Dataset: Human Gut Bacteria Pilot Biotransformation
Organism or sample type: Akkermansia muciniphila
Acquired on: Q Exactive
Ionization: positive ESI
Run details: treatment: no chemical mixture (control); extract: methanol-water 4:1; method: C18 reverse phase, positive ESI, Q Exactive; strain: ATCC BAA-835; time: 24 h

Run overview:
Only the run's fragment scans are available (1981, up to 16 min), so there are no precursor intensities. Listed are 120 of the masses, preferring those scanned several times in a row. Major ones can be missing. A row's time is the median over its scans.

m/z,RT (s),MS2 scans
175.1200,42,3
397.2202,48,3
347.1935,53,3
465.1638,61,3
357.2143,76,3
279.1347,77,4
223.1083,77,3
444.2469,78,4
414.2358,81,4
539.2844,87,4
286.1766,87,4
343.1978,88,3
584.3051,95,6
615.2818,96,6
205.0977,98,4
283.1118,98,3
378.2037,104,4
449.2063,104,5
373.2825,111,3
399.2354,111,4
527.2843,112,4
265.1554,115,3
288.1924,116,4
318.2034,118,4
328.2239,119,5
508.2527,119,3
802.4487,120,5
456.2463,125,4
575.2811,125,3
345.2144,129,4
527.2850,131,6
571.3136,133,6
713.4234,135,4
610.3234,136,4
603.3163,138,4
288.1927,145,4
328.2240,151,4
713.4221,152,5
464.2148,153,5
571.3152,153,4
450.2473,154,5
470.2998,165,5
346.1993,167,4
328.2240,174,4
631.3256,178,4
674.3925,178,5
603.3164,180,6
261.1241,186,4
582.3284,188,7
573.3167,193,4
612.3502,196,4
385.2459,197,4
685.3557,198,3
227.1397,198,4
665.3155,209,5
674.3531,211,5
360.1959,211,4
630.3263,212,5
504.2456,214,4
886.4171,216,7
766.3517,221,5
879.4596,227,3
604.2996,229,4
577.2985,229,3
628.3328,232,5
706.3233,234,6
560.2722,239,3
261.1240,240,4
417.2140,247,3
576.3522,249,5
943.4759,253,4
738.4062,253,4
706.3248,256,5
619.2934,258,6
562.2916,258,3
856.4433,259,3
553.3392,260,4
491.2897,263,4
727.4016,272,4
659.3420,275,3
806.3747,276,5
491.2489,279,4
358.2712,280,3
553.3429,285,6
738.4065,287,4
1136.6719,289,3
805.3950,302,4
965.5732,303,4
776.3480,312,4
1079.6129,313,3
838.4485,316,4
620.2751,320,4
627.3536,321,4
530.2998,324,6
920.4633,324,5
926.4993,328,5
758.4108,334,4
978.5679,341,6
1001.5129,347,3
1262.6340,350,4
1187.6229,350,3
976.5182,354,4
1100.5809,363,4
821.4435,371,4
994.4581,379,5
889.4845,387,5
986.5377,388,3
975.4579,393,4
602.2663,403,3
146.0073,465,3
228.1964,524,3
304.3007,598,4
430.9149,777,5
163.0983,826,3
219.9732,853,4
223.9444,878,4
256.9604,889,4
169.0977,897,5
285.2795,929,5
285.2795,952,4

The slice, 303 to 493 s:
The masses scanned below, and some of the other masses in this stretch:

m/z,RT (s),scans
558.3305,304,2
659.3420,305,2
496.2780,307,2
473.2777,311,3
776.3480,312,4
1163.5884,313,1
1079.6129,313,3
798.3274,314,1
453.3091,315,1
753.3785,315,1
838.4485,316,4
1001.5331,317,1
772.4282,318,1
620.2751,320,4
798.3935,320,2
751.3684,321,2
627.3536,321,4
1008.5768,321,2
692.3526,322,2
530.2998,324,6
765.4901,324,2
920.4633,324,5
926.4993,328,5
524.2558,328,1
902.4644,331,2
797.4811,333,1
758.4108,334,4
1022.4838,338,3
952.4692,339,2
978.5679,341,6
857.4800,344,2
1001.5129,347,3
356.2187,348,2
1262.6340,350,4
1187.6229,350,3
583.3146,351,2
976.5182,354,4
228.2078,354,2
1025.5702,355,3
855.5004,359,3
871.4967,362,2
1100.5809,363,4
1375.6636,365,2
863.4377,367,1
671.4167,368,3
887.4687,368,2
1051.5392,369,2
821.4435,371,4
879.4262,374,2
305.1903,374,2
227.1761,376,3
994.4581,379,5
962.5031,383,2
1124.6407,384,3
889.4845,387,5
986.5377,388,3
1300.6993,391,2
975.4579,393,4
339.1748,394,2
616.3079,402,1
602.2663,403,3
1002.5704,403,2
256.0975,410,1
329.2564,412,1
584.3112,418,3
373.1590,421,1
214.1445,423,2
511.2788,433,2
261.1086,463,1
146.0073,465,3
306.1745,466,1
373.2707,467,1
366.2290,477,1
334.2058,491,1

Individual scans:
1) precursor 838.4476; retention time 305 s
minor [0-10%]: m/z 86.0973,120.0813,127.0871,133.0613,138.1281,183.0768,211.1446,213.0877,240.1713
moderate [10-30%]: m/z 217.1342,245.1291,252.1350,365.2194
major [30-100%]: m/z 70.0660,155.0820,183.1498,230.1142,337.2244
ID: [M+H]+ of C41H59N9O10; a weak lead is CCC(C)C(NC(=O)C1CCCN1C(=O)CNC(=O)C1CCCN1C(=O)C(Cc1ccccc1)NC(=O)C1CCCN1)C(=O)N1CCCC1C(=O)NC(CC(N)=O)C(=O)O or something close to it. Class: Peptidomimetics.
Candidates for C41H59N9O10 [M+H]+, with the chance of each:
- CCC(C)C(NC(=O)C1CCCN1C(=O)CNC(=O)C1CCCN1C(=O)C(Cc1ccccc1)NC(=O)C1CCCN1)C(=O)N1CCCC1C(=O)NC(CC(N)=O)C(=O)O: 42%
- CC(C)CC(NC(=O)C1CCCN1C(=O)CNC(=O)C1CCCN1C(=O)C(Cc1ccccc1)NC(=O)C1CCCN1)C(=O)N1CCCC1C(=O)NC(CC(N)=O)C(=O)O (in silico): 3%
- not listed: 55%

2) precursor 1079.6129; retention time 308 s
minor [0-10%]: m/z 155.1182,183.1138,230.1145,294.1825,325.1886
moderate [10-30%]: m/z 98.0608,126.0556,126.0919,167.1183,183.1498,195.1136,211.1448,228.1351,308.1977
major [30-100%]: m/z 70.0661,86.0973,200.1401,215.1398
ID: [M+H]+ of C49H82N12O15; a weak lead is CCC(C)C(NC(=O)C(N)CC(N)=O)C(=O)N1CCCC1C(=O)N1CCCC1C(=O)NC(CC(C)C)C(=O)NC(C(=O)NC(CCC(N)=O)C(=O)NC(C(=O)N1CCCC1C(=O)NC(C(=O)O)C(C)C)C(C)O)C(C)O or something close to it.
Candidates for C49H82N12O15 [M+H]+, with the chance of each:
- CCC(C)C(NC(=O)C(N)CC(N)=O)C(=O)N1CCCC1C(=O)N1CCCC1C(=O)NC(CC(C)C)C(=O)NC(C(=O)NC(CCC(N)=O)C(=O)NC(C(=O)N1CCCC1C(=O)NC(C(=O)O)C(C)C)C(C)O)C(C)O: 25%
- not listed: 75%

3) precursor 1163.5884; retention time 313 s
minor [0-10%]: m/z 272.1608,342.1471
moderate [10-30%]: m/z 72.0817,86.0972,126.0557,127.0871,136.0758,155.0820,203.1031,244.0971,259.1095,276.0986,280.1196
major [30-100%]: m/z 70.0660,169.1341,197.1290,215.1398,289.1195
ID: Fragments with one fitting formula: 169.1341 C9H17N2O+, 155.0820 C7H11N2O2+, 86.0972 C5H12N+, 72.0817 C4H10N+, 70.0660 C4H8N+.

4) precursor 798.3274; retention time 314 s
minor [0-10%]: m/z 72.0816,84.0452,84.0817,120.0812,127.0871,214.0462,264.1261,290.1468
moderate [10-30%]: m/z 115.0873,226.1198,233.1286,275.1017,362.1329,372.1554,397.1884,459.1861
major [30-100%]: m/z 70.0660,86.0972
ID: C35H49N7NaO13+; most likely C35H49N7O13 as [M+Na]+. No structure assigned. Class: Polypeptides. Another ion of the same compound would help confirm this.

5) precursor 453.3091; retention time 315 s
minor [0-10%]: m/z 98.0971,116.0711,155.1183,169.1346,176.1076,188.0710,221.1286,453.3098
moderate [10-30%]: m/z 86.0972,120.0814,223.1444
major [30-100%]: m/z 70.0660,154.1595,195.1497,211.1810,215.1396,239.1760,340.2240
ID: C23H41N4O5+; most likely C23H40N4O5 as [M+H]+. No structure assigned.

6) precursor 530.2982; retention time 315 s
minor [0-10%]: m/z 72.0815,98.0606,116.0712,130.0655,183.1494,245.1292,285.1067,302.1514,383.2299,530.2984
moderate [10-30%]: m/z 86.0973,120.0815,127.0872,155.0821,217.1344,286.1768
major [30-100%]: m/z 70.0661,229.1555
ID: [M+H]+ of C27H39N5O6; a weak lead is CCC(C)C(NC(=O)C1CCCN1C(=O)CNC(=O)C1CCCN1C(=O)C(N)Cc1ccccc1)C(=O)O or something close to it. Class: Polypeptides.
Candidates for C27H39N5O6 [M+H]+, with the chance of each:
- CCC(C)C(NC(=O)C1CCCN1C(=O)CNC(=O)C1CCCN1C(=O)C(N)Cc1ccccc1)C(=O)O: 40%
- CC(C)CC(NC(=O)C1CCCN1C(=O)CNC(=O)C1CCCN1C(=O)C(N)Cc1ccccc1)C(=O)O (in silico): 4%
- not listed: 56%

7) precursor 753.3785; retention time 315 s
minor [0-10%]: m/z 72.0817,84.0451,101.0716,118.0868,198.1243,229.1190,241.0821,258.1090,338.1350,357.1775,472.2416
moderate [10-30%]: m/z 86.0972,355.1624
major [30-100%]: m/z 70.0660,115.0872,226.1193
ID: C33H53N8O12+; most likely C33H52N8O12 as [M+H]+. No structure assigned. Class: Polypeptides.
Candidates for C33H52N8O12 [M+H]+, with the chance of each:
- CC(C)CC(NC(=O)CNC(=O)C1CCC(=O)N1)C(=O)N1CCCC1C(=O)NC(CCC(N)=O)C(=O)NC(CCC(=O)O)C(=O)NC(C(=O)O)C(C)C (in silico): 6%
- CCC(C)C(NC(=O)CNC(=O)C1CCC(=O)N1)C(=O)N1CCCC1C(=O)NC(CCC(N)=O)C(=O)NC(CCC(=O)O)C(=O)NC(C(=O)O)C(C)C (in silico): 4%
- not listed: 90%

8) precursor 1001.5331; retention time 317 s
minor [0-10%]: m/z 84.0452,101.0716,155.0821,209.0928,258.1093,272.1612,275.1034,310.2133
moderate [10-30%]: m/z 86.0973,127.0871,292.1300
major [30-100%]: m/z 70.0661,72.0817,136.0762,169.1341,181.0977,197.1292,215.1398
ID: [M+H]+ of C47H72N10O14; probably CC(C)CC(NC(=O)C(NC(=O)C1CCCN1C(=O)C(CCC(=O)O)NC(=O)C(CCC(N)=O)NC(=O)C(N)Cc1ccc(O)cc1)C(C)C)C(=O)NCC(=O)N1CCCC1C(=O)NC(C(=O)O)C(C)C or a near isomer.

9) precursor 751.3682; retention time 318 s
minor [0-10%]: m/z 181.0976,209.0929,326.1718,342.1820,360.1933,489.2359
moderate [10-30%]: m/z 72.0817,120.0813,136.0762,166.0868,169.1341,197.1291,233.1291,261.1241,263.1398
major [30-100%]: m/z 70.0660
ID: [M+H]+ of C38H50N6O10; a weak lead is CC(C)C(NC(=O)C1CCCN1C(=O)C(N)Cc1ccc(O)cc1)C(=O)NC(CCC(=O)O)C(=O)N1CCCC1C(=O)NC(Cc1ccccc1)C(=O)O or something close to it.

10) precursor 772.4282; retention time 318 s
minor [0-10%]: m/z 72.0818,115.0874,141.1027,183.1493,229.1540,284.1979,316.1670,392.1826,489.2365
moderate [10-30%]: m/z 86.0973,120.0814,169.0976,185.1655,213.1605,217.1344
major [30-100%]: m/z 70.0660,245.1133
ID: C38H58N7O10+; most likely C38H57N7O10 as [M+H]+. No structure assigned. Class: Polypeptides.
Candidates for C38H57N7O10 [M+H]+, with the chance of each:
- CC(C)CC(N)C(=O)NC(C(=O)NC(C)C(=O)N1CCCC1C(=O)NC(Cc1ccccc1)C(=O)N1CCCC1C(=O)NC(CCC(=O)O)C(=O)O)C(C)C (in silico): 13%
- not listed: 87%

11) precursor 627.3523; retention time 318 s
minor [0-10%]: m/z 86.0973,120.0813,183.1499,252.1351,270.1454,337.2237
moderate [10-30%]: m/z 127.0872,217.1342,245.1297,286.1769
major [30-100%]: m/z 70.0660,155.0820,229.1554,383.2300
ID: [M+H]+ of C32H46N6O7; probably Isoleucine, L-prolyl-phenylalanyl-prolylglycyl-prolyl-, CCC(C)C(NC(=O)C1CCCN1C(=O)CNC(=O)C1CCCN1C(=O)C(Cc1ccccc1)NC(=O)C1CCCN1)C(=O)O or a near isomer.

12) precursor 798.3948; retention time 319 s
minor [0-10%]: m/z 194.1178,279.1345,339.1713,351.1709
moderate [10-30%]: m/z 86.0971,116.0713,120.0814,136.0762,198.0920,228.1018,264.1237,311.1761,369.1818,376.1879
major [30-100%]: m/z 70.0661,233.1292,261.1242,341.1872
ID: Best ion formula, uncertain: C40H56N5O12+. Class: Carboxylic acids and derivatives.

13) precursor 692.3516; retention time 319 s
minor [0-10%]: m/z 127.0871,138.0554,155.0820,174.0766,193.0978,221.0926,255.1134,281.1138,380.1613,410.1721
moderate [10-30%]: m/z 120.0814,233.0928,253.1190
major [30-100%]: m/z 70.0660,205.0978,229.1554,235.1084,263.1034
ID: C33H50N5O11+; most likely C33H49N5O11 as [M+H]+. No structure assigned. This scan alone may not settle the call.

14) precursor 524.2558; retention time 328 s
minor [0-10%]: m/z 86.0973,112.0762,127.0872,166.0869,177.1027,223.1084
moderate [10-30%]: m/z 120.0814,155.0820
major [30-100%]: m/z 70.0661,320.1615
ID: Fragments with one fitting formula: 155.0820 C7H11N2O2+, 127.0872 C6H11N2O+, 120.0814 C8H10N+.

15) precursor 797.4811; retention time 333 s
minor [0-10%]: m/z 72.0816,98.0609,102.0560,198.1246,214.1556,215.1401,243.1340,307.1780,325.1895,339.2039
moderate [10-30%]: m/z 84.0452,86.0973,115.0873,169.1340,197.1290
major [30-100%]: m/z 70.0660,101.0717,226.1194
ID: The ion is C37H65N8O11+.

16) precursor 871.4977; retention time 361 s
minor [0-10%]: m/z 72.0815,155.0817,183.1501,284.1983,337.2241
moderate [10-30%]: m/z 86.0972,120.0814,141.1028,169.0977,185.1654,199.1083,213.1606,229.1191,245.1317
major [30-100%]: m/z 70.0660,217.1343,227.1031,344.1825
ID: Best ion formula, uncertain: C43H67N8O11+.

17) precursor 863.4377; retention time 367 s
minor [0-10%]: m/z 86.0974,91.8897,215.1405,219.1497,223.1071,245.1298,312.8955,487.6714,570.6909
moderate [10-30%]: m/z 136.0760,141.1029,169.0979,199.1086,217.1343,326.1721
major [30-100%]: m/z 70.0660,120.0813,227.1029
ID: Fragments with one fitting formula: 169.0979 C8H13N2O2+, 141.1029 C7H13N2O+, 136.0760 C8H10NO+, 120.0813 C8H10N+, 70.0660 C4H8N+.

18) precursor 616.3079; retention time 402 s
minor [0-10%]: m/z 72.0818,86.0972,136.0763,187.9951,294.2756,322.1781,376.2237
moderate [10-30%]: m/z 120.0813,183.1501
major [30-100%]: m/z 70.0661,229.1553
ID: Fragments with one fitting formula: 120.0813 C8H10N+, 86.0972 C5H12N+.

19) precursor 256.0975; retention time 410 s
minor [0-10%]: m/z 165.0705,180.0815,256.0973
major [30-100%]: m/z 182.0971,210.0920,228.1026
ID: C15H14NO3+; most likely C15H13NO3 as [M+H]+. No structure assigned.
Candidates for C15H13NO3 [M+H]+, with the chance of each:
- O=Cc1ccc2n1C(Cc1ccccc1)C(=O)OC2: 31%
- not listed: 69%

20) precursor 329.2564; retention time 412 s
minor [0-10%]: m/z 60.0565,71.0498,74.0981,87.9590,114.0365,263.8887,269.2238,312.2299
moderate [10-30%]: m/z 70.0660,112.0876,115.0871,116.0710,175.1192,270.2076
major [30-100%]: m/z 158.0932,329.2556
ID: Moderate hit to C10:0 N-Acyl Arginine, NC(N)=NCCCC(NC(=O)CCCCCCCCC)C(=O)O; C16H32N4O3 as [M+H]+. The formula is firmer than the structure.

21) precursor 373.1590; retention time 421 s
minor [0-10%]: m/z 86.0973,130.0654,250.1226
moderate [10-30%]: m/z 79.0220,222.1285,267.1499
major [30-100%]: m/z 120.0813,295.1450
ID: Formula only (level 4): C20H24N2O3S, [M+H]+.

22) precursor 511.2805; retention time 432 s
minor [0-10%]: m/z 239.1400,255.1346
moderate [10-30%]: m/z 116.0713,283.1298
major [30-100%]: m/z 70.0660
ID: C24H39N4O8+; most likely C24H38N4O8 as [M+H]+. No structure assigned.

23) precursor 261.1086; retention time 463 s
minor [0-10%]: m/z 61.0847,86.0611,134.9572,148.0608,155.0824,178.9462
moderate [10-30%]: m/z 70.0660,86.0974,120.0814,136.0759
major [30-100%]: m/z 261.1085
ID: Ion C10H17N2O6+; neutral C10H16N2O6, RDBE 4; structure open.

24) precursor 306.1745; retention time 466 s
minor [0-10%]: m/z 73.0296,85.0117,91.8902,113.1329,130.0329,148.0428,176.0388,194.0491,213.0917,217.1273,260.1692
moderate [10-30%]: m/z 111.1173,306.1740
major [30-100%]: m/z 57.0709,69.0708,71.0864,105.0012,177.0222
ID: The ion is C14H28NO4S+. Class: Carboxylic acids and derivatives.

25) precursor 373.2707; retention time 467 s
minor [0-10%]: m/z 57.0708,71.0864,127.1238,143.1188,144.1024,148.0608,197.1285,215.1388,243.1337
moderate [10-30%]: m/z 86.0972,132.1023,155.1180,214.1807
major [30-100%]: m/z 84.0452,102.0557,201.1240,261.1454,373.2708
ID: C19H37N2O5+; most likely C19H36N2O5 as [M+H]+. No structure assigned. Class: Carboxylic acids and derivatives.

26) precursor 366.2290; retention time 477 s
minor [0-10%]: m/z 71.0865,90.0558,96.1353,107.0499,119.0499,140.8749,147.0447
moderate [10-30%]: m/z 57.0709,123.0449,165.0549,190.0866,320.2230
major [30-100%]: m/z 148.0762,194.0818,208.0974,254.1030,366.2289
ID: C20H32NO5+; most likely C20H31NO5 as [M+H]+. No structure assigned. Class: Carboxylic acids and derivatives.

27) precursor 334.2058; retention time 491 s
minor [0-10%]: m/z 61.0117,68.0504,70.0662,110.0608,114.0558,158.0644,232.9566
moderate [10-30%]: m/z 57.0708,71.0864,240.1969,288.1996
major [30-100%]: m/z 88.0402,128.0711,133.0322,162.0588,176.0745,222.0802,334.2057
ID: C16H32NO4S+; most likely C16H31NO4S as [M+H]+. No structure assigned. Class: Carboxylic acids and derivatives.

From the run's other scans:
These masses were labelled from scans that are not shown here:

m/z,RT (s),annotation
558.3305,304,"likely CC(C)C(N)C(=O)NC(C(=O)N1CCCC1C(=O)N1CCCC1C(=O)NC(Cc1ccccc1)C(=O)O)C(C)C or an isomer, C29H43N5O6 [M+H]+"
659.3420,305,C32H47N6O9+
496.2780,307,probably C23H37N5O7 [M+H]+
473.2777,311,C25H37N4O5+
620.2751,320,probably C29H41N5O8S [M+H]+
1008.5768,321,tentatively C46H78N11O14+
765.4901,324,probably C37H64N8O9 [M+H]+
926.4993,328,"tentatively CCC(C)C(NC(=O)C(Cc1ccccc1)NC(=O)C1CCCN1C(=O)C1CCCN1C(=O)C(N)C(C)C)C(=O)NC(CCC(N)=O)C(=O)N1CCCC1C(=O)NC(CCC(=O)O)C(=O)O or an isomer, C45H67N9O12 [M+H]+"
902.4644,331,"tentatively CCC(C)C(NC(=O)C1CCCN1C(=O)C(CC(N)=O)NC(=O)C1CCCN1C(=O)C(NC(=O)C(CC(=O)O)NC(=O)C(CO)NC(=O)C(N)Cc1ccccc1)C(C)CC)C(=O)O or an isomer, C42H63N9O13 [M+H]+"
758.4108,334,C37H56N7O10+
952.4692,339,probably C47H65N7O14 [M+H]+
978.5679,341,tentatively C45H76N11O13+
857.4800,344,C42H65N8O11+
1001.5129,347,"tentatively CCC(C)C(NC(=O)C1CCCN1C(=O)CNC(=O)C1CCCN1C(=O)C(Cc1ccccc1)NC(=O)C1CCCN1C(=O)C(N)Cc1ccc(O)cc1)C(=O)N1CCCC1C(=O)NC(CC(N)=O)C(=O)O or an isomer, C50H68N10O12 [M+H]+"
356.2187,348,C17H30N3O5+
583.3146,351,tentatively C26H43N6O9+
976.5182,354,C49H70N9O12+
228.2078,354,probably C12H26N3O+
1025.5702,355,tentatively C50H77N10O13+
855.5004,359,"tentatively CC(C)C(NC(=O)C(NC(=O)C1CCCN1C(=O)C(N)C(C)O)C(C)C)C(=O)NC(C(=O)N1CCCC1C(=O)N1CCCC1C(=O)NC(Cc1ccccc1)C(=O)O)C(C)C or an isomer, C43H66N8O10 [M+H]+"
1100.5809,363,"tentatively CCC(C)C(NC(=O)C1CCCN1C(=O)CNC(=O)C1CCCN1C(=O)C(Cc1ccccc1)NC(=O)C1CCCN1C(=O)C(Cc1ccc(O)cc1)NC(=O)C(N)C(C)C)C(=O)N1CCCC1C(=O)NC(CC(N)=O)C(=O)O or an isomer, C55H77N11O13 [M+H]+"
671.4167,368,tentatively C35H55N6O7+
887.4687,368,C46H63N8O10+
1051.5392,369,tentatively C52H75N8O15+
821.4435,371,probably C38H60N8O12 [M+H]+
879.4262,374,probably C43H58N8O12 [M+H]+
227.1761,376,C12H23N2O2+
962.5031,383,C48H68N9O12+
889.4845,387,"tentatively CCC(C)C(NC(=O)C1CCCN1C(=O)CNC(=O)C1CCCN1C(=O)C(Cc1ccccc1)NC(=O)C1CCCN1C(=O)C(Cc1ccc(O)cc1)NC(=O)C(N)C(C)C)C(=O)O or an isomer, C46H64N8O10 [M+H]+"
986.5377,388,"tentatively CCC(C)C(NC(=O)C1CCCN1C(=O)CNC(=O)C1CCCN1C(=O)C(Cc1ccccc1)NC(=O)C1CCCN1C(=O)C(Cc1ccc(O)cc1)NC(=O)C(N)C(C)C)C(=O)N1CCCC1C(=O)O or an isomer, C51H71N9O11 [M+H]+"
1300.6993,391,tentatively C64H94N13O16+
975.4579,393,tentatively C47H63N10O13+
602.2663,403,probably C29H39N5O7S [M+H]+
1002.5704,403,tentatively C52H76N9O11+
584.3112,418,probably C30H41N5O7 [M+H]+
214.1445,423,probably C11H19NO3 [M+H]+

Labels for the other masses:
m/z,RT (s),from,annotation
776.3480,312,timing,probably [M+H]+ of the molecule that gives 798.3274 (C35H49N7O13)
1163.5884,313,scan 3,no label
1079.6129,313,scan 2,"tentatively CCC(C)C(NC(=O)C(N)CC(N)=O)C(=O)N1CCCC1C(=O)N1CCCC1C(=O)NC(CC(C)C)C(=O)NC(C(=O)NC(CCC(N)=O)C(=O)NC(C(=O)N1CCCC1C(=O)NC(C(=O)O)C(C)C)C(C)O)C(C)O or an isomer, C49H82N12O15 [M+H]+"
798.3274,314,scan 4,probably C35H49N7O13 [M+Na]+
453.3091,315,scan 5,probably C23H40N4O5 [M+H]+
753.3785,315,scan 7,probably C33H52N8O12 [M+H]+
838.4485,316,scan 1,"tentatively CCC(C)C(NC(=O)C1CCCN1C(=O)CNC(=O)C1CCCN1C(=O)C(Cc1ccccc1)NC(=O)C1CCCN1)C(=O)N1CCCC1C(=O)NC(CC(N)=O)C(=O)O or an isomer, C41H59N9O10 [M+H]+"
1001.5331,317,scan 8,"likely CC(C)CC(NC(=O)C(NC(=O)C1CCCN1C(=O)C(CCC(=O)O)NC(=O)C(CCC(N)=O)NC(=O)C(N)Cc1ccc(O)cc1)C(C)C)C(=O)NCC(=O)N1CCCC1C(=O)NC(C(=O)O)C(C)C or an isomer, C47H72N10O14 [M+H]+"
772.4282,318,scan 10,probably C38H57N7O10 [M+H]+
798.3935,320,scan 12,tentatively C40H56N5O12+
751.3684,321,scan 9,"tentatively CC(C)C(NC(=O)C1CCCN1C(=O)C(N)Cc1ccc(O)cc1)C(=O)NC(CCC(=O)O)C(=O)N1CCCC1C(=O)NC(Cc1ccccc1)C(=O)O or an isomer, C38H50N6O10 [M+H]+"
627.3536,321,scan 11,"likely Isoleucine, L-prolyl-phenylalanyl-prolylglycyl-prolyl- or an isomer, C32H46N6O7 [M+H]+"
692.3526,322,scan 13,probably C33H49N5O11 [M+H]+
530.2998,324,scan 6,"tentatively CCC(C)C(NC(=O)C1CCCN1C(=O)CNC(=O)C1CCCN1C(=O)C(N)Cc1ccccc1)C(=O)O or an isomer, C27H39N5O6 [M+H]+"
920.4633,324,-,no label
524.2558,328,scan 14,no label
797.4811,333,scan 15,C37H65N8O11+
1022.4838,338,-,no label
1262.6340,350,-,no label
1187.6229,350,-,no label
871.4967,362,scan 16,tentatively C43H67N8O11+
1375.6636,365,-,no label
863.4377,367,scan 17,no label
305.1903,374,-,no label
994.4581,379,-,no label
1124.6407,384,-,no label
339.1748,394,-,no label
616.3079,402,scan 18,no label
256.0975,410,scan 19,probably C15H13NO3 [M+H]+
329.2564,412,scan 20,"tentatively C10:0 N-Acyl Arginine or an isomer, C16H32N4O3 [M+H]+"
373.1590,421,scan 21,probably C20H24N2O3S [M+H]+
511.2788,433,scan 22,probably C24H38N4O8 [M+H]+
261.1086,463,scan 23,C10H17N2O6+
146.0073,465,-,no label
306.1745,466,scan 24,C14H28NO4S+
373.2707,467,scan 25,probably C19H36N2O5 [M+H]+
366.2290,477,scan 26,probably C20H31NO5 [M+H]+
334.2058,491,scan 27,probably C16H31NO4S [M+H]+

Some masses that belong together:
- At 314 s, 2 masses probably come from one molecule, C35H49N7O13: 798.3274 [M+Na]+ and 776.3480 [M+H]+.